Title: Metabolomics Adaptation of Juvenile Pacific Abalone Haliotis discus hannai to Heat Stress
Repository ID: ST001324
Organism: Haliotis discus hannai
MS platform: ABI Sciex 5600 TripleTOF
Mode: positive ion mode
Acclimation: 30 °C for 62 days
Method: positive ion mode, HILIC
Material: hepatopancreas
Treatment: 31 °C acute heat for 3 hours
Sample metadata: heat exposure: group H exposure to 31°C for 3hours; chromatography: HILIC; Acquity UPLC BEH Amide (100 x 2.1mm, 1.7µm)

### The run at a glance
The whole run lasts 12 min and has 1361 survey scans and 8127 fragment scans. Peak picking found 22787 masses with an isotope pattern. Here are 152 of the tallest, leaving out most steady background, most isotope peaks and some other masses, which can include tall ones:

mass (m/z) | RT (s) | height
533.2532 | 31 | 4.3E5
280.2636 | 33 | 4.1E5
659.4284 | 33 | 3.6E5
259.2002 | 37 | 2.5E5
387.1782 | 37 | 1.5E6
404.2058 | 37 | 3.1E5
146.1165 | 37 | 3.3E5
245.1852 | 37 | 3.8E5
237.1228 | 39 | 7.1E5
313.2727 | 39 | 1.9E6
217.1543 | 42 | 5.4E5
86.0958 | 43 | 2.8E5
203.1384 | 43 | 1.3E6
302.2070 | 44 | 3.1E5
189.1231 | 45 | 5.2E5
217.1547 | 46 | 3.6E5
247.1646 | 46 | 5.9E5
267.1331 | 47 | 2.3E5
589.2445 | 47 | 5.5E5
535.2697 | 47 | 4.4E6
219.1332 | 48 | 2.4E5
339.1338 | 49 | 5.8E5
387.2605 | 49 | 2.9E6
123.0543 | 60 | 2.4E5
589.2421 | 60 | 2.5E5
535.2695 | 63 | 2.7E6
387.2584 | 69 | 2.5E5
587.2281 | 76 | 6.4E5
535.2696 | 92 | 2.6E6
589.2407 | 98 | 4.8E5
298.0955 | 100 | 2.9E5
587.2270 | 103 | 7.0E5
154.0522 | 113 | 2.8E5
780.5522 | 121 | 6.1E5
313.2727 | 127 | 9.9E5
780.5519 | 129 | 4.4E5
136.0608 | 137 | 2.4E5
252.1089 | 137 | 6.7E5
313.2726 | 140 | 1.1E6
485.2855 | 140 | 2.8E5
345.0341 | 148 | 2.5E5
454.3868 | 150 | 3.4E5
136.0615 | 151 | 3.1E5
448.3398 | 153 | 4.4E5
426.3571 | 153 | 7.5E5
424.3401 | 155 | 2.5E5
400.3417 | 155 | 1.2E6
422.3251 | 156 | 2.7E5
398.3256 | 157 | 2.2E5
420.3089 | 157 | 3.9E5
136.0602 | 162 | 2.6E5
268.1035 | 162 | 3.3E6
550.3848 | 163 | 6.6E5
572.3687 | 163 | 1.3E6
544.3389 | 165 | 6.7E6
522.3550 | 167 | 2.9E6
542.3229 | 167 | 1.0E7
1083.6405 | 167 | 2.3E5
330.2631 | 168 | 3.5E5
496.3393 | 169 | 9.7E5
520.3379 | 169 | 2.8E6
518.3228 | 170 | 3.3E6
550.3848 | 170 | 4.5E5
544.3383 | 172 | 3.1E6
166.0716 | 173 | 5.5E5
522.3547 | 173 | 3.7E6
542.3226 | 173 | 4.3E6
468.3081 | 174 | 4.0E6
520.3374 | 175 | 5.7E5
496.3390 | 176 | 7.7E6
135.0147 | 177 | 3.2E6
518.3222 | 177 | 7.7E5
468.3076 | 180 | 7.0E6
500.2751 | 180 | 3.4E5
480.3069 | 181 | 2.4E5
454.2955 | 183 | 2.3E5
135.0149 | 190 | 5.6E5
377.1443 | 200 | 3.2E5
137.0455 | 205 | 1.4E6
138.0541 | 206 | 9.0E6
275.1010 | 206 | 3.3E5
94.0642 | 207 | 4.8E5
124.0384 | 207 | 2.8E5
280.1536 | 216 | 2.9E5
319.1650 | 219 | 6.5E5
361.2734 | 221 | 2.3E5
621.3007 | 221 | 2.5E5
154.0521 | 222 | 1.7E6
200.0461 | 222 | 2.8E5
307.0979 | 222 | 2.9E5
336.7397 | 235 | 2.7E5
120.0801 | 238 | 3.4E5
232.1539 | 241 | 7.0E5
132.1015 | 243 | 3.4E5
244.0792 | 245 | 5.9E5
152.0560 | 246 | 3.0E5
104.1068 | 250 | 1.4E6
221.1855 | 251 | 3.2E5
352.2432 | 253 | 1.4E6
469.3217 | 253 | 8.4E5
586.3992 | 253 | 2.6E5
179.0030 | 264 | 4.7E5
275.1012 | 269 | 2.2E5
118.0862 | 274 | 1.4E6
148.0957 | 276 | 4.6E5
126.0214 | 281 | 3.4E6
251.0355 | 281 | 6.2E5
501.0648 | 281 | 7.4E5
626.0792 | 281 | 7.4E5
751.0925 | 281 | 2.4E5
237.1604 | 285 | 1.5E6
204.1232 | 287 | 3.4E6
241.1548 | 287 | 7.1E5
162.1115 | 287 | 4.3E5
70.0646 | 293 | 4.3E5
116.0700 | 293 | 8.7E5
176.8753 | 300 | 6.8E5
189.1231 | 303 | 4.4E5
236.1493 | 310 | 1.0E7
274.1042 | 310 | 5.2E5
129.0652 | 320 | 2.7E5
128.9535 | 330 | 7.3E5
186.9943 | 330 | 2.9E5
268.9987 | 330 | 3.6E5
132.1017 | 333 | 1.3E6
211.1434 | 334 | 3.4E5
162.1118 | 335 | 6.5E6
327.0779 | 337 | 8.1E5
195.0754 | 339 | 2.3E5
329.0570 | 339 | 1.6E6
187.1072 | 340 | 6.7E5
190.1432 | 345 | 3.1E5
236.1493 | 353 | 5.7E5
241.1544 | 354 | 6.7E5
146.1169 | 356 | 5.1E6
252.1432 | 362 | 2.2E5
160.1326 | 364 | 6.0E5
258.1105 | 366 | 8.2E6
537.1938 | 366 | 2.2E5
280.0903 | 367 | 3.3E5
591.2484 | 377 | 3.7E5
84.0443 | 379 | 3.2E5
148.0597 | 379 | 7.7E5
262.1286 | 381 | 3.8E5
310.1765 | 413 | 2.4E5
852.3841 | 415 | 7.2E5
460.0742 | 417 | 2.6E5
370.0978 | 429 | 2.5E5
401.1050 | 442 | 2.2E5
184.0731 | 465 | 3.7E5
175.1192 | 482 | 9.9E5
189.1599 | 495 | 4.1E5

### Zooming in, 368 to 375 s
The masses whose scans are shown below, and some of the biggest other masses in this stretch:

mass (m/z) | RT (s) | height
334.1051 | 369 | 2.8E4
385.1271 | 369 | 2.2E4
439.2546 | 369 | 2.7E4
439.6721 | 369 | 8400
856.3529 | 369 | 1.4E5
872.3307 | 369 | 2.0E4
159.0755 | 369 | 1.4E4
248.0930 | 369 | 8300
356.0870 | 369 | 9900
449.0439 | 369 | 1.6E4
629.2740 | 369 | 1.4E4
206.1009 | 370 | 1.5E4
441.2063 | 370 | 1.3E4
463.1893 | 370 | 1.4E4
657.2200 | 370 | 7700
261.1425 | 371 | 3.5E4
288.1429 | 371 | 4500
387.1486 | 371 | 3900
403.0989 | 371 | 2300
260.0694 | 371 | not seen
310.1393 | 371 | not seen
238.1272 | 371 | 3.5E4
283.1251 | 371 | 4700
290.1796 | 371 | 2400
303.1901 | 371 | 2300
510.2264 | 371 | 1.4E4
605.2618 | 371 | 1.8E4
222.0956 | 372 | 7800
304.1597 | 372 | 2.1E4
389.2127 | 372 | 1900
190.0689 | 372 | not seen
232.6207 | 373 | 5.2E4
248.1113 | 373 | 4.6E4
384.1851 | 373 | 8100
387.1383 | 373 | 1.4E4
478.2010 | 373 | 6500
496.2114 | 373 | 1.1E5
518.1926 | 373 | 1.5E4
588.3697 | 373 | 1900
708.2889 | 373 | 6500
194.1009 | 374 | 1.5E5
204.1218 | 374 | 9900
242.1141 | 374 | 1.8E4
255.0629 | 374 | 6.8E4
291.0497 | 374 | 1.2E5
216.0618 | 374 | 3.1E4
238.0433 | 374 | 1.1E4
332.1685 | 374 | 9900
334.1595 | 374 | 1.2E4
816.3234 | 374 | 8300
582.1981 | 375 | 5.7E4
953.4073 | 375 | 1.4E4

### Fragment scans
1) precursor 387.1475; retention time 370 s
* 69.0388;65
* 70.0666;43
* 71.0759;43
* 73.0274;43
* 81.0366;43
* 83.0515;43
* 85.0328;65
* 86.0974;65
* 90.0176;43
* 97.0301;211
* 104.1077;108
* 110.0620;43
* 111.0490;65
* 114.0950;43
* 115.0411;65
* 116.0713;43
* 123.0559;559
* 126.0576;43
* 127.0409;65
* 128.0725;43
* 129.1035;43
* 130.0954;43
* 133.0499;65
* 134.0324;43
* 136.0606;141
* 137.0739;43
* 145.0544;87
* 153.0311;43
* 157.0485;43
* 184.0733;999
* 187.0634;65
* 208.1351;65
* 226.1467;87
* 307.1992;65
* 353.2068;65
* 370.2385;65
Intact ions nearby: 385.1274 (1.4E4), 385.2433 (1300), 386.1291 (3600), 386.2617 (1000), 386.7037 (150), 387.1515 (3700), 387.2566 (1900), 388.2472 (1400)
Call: Neutral losses: C8H13NO5 to 184.0733. Low-mass fragments fit 104.1077 C5H14NO+, 86.0974 C5H12N+.

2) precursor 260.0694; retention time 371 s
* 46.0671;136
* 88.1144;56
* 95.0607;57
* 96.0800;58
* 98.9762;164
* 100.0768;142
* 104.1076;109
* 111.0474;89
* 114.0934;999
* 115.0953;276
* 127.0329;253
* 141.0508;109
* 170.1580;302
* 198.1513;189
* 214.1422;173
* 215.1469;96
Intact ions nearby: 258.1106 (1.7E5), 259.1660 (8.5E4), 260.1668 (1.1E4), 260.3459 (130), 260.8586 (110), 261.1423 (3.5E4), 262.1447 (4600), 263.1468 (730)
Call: Low-mass fragments fit 114.0934 C6H12NO+, 46.0671 C2H8N+.

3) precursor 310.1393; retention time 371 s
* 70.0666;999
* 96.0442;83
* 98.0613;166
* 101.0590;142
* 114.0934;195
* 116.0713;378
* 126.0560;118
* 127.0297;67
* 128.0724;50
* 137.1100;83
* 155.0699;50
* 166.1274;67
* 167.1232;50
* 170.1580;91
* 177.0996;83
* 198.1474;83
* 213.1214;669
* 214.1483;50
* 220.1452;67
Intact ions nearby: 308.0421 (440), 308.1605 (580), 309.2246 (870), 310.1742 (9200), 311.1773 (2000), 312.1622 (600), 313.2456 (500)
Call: Low-mass fragments fit 137.1100 C8H13N2+, 116.0713 C5H10NO2+, 114.0934 C6H12NO+, 70.0666 C4H8N+. Commonly read as 70.0666 (proline immonium), though other structures fit.

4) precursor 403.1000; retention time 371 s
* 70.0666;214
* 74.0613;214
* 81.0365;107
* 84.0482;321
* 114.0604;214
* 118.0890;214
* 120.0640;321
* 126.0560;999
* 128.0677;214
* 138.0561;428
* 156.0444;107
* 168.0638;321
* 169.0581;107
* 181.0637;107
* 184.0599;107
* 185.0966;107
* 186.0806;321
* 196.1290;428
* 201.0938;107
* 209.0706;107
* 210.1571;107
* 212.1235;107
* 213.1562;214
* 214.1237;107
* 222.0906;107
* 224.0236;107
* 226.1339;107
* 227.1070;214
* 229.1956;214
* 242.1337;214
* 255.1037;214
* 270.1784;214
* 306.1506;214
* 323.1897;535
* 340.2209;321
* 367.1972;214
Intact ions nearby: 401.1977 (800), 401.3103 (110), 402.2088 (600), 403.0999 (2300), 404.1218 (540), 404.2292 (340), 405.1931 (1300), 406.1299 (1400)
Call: Low-mass fragments fit 74.0613 C3H8NO+, 70.0666 C4H8N+. Commonly read as 70.0666 (proline immonium), though other structures fit.

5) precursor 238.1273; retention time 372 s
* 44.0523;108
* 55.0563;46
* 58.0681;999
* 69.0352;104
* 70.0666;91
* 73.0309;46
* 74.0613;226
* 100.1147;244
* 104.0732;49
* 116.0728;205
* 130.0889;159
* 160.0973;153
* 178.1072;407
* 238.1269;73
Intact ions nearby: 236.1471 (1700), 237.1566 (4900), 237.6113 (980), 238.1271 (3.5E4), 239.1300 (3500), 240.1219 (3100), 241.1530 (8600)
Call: Neutral losses: C2H4O2 to 178.1072. Low-mass fragments fit 74.0613 C3H8NO+, 70.0666 C4H8N+, 69.0352 C4H5O+.

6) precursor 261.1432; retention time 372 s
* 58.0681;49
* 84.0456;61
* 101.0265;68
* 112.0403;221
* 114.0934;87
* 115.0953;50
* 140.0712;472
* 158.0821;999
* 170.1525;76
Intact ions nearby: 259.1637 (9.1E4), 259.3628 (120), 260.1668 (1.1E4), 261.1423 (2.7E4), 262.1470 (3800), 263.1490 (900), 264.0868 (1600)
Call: C11H21N2O5+; most likely C11H20N2O5 as [M+H]+. No structure assigned.
Assigned peaks: 84.0456 C4H6NO+; 112.0403 C5H6NO2+; 114.0934 C6H12NO+; 140.0712 C7H10NO2+; 158.0821 C7H12NO3+
Chance of each structure for C11H20N2O5 [M+H]+: C[N+](C)(CCCNC(=O)CCC(=O)O)CC(=O)[O-] (in silico), p=0.09; O=C(O)CCCNC(=O)CCC(=O)NCCCO (in silico), p=0.04; not listed, p=0.87

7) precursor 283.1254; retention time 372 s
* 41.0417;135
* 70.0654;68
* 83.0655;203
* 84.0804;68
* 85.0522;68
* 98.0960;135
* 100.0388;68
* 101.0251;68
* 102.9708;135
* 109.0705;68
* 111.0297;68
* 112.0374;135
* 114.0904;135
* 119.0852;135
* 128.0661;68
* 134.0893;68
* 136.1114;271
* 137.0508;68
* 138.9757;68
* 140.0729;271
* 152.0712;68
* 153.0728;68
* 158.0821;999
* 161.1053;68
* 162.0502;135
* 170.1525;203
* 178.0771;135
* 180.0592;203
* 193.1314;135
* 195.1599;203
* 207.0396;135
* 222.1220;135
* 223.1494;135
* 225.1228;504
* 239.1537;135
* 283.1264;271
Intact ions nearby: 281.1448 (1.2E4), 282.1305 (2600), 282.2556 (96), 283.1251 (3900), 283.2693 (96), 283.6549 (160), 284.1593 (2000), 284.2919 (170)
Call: C11H20N2NaO5+; most likely C11H20N2O5 as [M+Na]+. No structure assigned. This ion alone may not settle the call.
Assigned peaks: 70.0654 C4H8N+; 84.0804 C5H10N+; 98.0960 C6H12N+; 101.0251 C4H5O3+; 111.0297 C2H7O5+; 112.0374 C3H7NNaO2+; 136.1114 C7H15NNa+; 138.9757 C2N2NaO4+; 140.0729 C7H10NO2+; 152.0712 C8H10NO2+; 158.0821 C7H12NO3+; 161.1053 C8H14N2Na+; 193.1314 C9H18N2NaO+ (loss of C2H2O4); 225.1228 C9H18N2NaO3+ (loss of C2H2O2); 283.1264 precursor

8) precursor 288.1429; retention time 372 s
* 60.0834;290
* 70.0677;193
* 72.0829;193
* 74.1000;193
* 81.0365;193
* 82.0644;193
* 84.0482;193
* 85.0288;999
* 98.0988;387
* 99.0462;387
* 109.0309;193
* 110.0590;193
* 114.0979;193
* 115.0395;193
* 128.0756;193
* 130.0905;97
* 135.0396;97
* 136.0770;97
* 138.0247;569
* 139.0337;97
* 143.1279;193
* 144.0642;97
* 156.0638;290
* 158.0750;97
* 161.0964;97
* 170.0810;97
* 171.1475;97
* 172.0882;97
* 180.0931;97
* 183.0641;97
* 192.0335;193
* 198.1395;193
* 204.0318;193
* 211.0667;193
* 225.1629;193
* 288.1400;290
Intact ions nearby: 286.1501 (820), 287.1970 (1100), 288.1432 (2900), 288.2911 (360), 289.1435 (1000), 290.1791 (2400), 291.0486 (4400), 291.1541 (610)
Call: Low-mass fragments fit 72.0829 C4H10N+.

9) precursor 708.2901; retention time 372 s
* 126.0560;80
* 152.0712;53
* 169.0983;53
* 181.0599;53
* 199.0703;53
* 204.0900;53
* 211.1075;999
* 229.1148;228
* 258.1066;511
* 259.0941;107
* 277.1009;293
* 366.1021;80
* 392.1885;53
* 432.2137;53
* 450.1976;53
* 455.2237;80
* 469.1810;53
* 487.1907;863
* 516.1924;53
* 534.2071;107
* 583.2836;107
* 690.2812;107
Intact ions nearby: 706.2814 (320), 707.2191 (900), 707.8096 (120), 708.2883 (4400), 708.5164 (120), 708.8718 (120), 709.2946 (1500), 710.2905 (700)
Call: Tentative formulas, best first: C40H42N3O9+ 0.23.

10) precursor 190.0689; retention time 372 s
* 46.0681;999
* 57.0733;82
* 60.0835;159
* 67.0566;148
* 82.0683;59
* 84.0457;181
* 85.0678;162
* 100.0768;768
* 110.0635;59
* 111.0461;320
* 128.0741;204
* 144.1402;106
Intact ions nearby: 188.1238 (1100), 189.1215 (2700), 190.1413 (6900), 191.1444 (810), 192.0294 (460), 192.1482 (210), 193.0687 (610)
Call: Unassigned.

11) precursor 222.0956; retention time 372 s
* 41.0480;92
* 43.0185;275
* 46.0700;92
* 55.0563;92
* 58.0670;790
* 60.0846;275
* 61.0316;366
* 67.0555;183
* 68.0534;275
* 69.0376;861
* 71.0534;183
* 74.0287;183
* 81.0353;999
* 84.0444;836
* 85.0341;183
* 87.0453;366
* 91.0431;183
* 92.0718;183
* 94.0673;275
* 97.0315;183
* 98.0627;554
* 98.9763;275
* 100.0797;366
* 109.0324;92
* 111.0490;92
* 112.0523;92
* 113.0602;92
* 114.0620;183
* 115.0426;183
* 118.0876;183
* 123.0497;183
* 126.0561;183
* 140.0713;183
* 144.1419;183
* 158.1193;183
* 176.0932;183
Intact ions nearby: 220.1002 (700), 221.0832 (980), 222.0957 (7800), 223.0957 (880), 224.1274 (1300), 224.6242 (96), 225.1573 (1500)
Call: Ion formula probably C8H16NO6+. Likely class: Organooxygen compounds.
Assigned peaks: 43.0185 C2H3O+; 58.0670 C3H8N+; 67.0555 C5H7+; 81.0353 C5H5O+; 84.0444 C4H6NO+; 87.0453 C4H7O2+; 92.0718 C3H10NO2+; 94.0673 C6H8N+; 113.0602 C6H9O2+; 118.0876 C5H12NO2+; 126.0561 C6H8NO2+; 140.0713 C7H10NO2+; 176.0932 C7H14NO4+ (loss of CH2O2)
Chance of each structure for C8H15NO6 [M+H]+: N-Acetyl-D-Mannosamine, CC(=O)NC(C=O)C(O)C(O)C(O)CO, p=0.07; N-Acetyl-glucopyranosylamine, CC(=O)NC1OC(CO)C(O)C(O)C1O, p=0.04; NC(=O)CC1OC(CO)C(O)C(O)C1O, p=0.03; not listed, p=0.86

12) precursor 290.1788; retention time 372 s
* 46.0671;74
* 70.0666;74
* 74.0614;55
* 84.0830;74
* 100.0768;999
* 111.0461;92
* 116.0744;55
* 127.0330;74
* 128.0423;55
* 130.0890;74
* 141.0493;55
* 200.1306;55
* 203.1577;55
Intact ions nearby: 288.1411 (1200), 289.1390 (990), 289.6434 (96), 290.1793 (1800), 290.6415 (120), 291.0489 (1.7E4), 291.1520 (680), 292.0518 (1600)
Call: Low-mass fragments fit 111.0461 C6H7O2+, 84.0830 C5H10N+, 74.0614 C3H8NO+, 70.0666 C4H8N+. Tentative formulas, best first: C14H28NO3S+ 0.11.

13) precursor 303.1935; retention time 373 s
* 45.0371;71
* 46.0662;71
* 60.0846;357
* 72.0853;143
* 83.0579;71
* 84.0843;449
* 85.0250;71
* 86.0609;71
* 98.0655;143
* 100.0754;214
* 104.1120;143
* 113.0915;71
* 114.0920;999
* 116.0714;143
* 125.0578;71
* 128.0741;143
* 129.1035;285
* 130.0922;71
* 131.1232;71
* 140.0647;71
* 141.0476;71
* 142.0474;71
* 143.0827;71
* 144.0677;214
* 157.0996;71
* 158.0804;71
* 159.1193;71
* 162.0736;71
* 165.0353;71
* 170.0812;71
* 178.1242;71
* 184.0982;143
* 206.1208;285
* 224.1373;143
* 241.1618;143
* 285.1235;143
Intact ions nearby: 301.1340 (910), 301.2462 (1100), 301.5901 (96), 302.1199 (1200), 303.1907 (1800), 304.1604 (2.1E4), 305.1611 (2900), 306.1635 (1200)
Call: Low-mass fragments fit 116.0714 C5H10NO2+, 86.0609 C4H8NO+, 46.0662 C2H8N+.

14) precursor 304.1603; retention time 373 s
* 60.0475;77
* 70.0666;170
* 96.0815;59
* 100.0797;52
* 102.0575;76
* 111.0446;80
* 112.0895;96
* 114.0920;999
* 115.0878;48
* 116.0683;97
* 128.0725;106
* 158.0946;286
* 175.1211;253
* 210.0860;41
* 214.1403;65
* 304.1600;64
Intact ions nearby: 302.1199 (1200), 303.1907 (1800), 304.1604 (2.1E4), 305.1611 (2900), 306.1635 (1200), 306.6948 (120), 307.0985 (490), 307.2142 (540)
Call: Neutral losses: C5H7NO3 to 175.1211. Low-mass fragments fit 70.0666 C4H8N+. Commonly read as 70.0666 (proline immonium), though other structures fit.

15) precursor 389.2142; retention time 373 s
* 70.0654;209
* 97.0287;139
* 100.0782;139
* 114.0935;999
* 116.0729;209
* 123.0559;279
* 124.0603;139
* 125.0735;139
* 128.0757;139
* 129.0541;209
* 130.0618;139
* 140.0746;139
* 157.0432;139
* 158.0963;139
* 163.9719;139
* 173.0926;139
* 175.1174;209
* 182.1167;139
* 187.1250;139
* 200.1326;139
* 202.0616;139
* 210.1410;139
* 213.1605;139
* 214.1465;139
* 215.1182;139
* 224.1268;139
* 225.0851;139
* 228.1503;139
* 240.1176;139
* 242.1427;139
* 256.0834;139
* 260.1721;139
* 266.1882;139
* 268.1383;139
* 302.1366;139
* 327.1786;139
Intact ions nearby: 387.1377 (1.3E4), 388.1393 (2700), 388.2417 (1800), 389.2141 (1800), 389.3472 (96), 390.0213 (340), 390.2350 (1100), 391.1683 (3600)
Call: Low-mass fragments fit 125.0735 C6H9N2O+, 116.0729 C5H10NO2+, 114.0935 C6H12NO+, 70.0654 C4H8N+. Commonly read as 70.0654 (proline immonium), though other structures fit.

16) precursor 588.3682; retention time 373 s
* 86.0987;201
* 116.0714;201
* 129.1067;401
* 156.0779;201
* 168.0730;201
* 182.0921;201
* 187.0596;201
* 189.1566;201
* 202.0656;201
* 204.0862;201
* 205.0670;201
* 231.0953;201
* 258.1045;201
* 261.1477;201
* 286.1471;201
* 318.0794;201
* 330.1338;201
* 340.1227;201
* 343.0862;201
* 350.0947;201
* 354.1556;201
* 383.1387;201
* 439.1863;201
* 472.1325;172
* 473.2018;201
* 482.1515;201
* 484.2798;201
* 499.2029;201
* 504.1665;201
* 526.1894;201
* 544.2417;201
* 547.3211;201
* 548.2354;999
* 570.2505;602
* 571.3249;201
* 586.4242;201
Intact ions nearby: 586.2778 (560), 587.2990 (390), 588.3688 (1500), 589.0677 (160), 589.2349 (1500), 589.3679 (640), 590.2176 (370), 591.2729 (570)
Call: Low-mass fragments fit 116.0714 C5H10NO2+, 86.0987 C5H12N+. Commonly read as 86.0987 (leucine or isoleucine immonium), though other structures fit.

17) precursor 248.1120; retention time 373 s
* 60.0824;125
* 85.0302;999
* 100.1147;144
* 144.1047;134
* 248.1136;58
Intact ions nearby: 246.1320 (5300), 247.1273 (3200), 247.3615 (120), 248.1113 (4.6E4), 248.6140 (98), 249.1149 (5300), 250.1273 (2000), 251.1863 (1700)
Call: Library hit: Malonylcarnitine; C10H17NO6; [M+H]+; O=C([O-])CC(C[N+](C)(C)C)OC(=O)CC(=O)O. Belongs to Lipids and lipid-like molecules > Fatty Acyls.
Assigned peaks: 60.0824 C3H10N+ protonated trimethylamine; 85.0302 C4H5O2+ acylcarnitine marker; 248.1136 precursor

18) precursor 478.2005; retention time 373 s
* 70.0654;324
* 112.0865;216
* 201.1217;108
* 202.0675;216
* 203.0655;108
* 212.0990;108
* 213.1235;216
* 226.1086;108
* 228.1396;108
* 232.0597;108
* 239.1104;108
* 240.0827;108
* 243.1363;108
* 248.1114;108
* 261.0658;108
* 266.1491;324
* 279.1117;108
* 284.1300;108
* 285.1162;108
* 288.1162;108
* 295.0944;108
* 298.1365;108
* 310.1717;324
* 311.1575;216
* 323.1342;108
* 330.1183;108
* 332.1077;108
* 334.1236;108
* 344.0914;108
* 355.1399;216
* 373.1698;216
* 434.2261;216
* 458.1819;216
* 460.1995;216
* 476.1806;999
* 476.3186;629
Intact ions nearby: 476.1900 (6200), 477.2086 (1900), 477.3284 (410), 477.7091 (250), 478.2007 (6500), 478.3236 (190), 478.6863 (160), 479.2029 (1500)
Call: Low-mass fragments fit 70.0654 C4H8N+. Commonly read as 70.0654 (proline immonium), though other structures fit.

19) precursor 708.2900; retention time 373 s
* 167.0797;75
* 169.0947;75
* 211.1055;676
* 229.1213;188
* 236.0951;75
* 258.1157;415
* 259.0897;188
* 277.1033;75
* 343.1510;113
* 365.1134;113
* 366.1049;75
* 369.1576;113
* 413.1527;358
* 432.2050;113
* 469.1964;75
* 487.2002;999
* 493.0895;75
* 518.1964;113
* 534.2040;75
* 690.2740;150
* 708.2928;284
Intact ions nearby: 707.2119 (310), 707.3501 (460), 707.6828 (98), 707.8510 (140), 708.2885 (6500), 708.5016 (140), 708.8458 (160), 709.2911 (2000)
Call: No annotation.

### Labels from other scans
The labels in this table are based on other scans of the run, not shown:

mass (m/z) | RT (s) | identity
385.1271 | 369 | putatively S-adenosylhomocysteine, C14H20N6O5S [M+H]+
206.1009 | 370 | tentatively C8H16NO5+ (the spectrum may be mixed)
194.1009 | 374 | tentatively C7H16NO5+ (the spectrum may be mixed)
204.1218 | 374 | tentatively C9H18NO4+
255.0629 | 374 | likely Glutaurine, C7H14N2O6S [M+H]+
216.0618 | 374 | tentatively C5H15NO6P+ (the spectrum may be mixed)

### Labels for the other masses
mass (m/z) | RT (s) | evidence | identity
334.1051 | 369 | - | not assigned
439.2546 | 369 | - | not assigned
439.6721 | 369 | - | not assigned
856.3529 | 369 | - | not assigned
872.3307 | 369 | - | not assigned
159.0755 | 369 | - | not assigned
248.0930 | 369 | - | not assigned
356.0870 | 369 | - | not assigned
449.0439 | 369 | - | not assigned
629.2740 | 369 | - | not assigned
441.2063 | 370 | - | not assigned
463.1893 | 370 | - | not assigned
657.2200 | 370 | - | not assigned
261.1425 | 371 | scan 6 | probably C11H20N2O5 [M+H]+
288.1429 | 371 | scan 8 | not assigned
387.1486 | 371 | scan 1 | not assigned
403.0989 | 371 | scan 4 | not assigned
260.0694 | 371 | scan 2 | not assigned
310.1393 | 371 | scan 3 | not assigned
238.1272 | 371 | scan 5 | not assigned
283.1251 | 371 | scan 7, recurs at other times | probably C11H20N2O5 [M+Na]+ (perhaps background, or a peak's tail)
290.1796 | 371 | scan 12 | not assigned
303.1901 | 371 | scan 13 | not assigned
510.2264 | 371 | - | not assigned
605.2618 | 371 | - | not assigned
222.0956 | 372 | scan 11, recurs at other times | tentatively C8H16NO6+ (perhaps background, or a peak's tail)
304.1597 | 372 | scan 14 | not assigned
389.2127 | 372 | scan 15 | not assigned
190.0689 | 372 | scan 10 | not assigned
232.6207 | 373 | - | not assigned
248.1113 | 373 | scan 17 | putatively Malonylcarnitine, C10H17NO6 [M+H]+
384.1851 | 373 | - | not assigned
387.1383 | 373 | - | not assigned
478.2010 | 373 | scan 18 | not assigned
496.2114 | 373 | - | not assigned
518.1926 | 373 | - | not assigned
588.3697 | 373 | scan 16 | not assigned
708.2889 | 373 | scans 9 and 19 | not assigned
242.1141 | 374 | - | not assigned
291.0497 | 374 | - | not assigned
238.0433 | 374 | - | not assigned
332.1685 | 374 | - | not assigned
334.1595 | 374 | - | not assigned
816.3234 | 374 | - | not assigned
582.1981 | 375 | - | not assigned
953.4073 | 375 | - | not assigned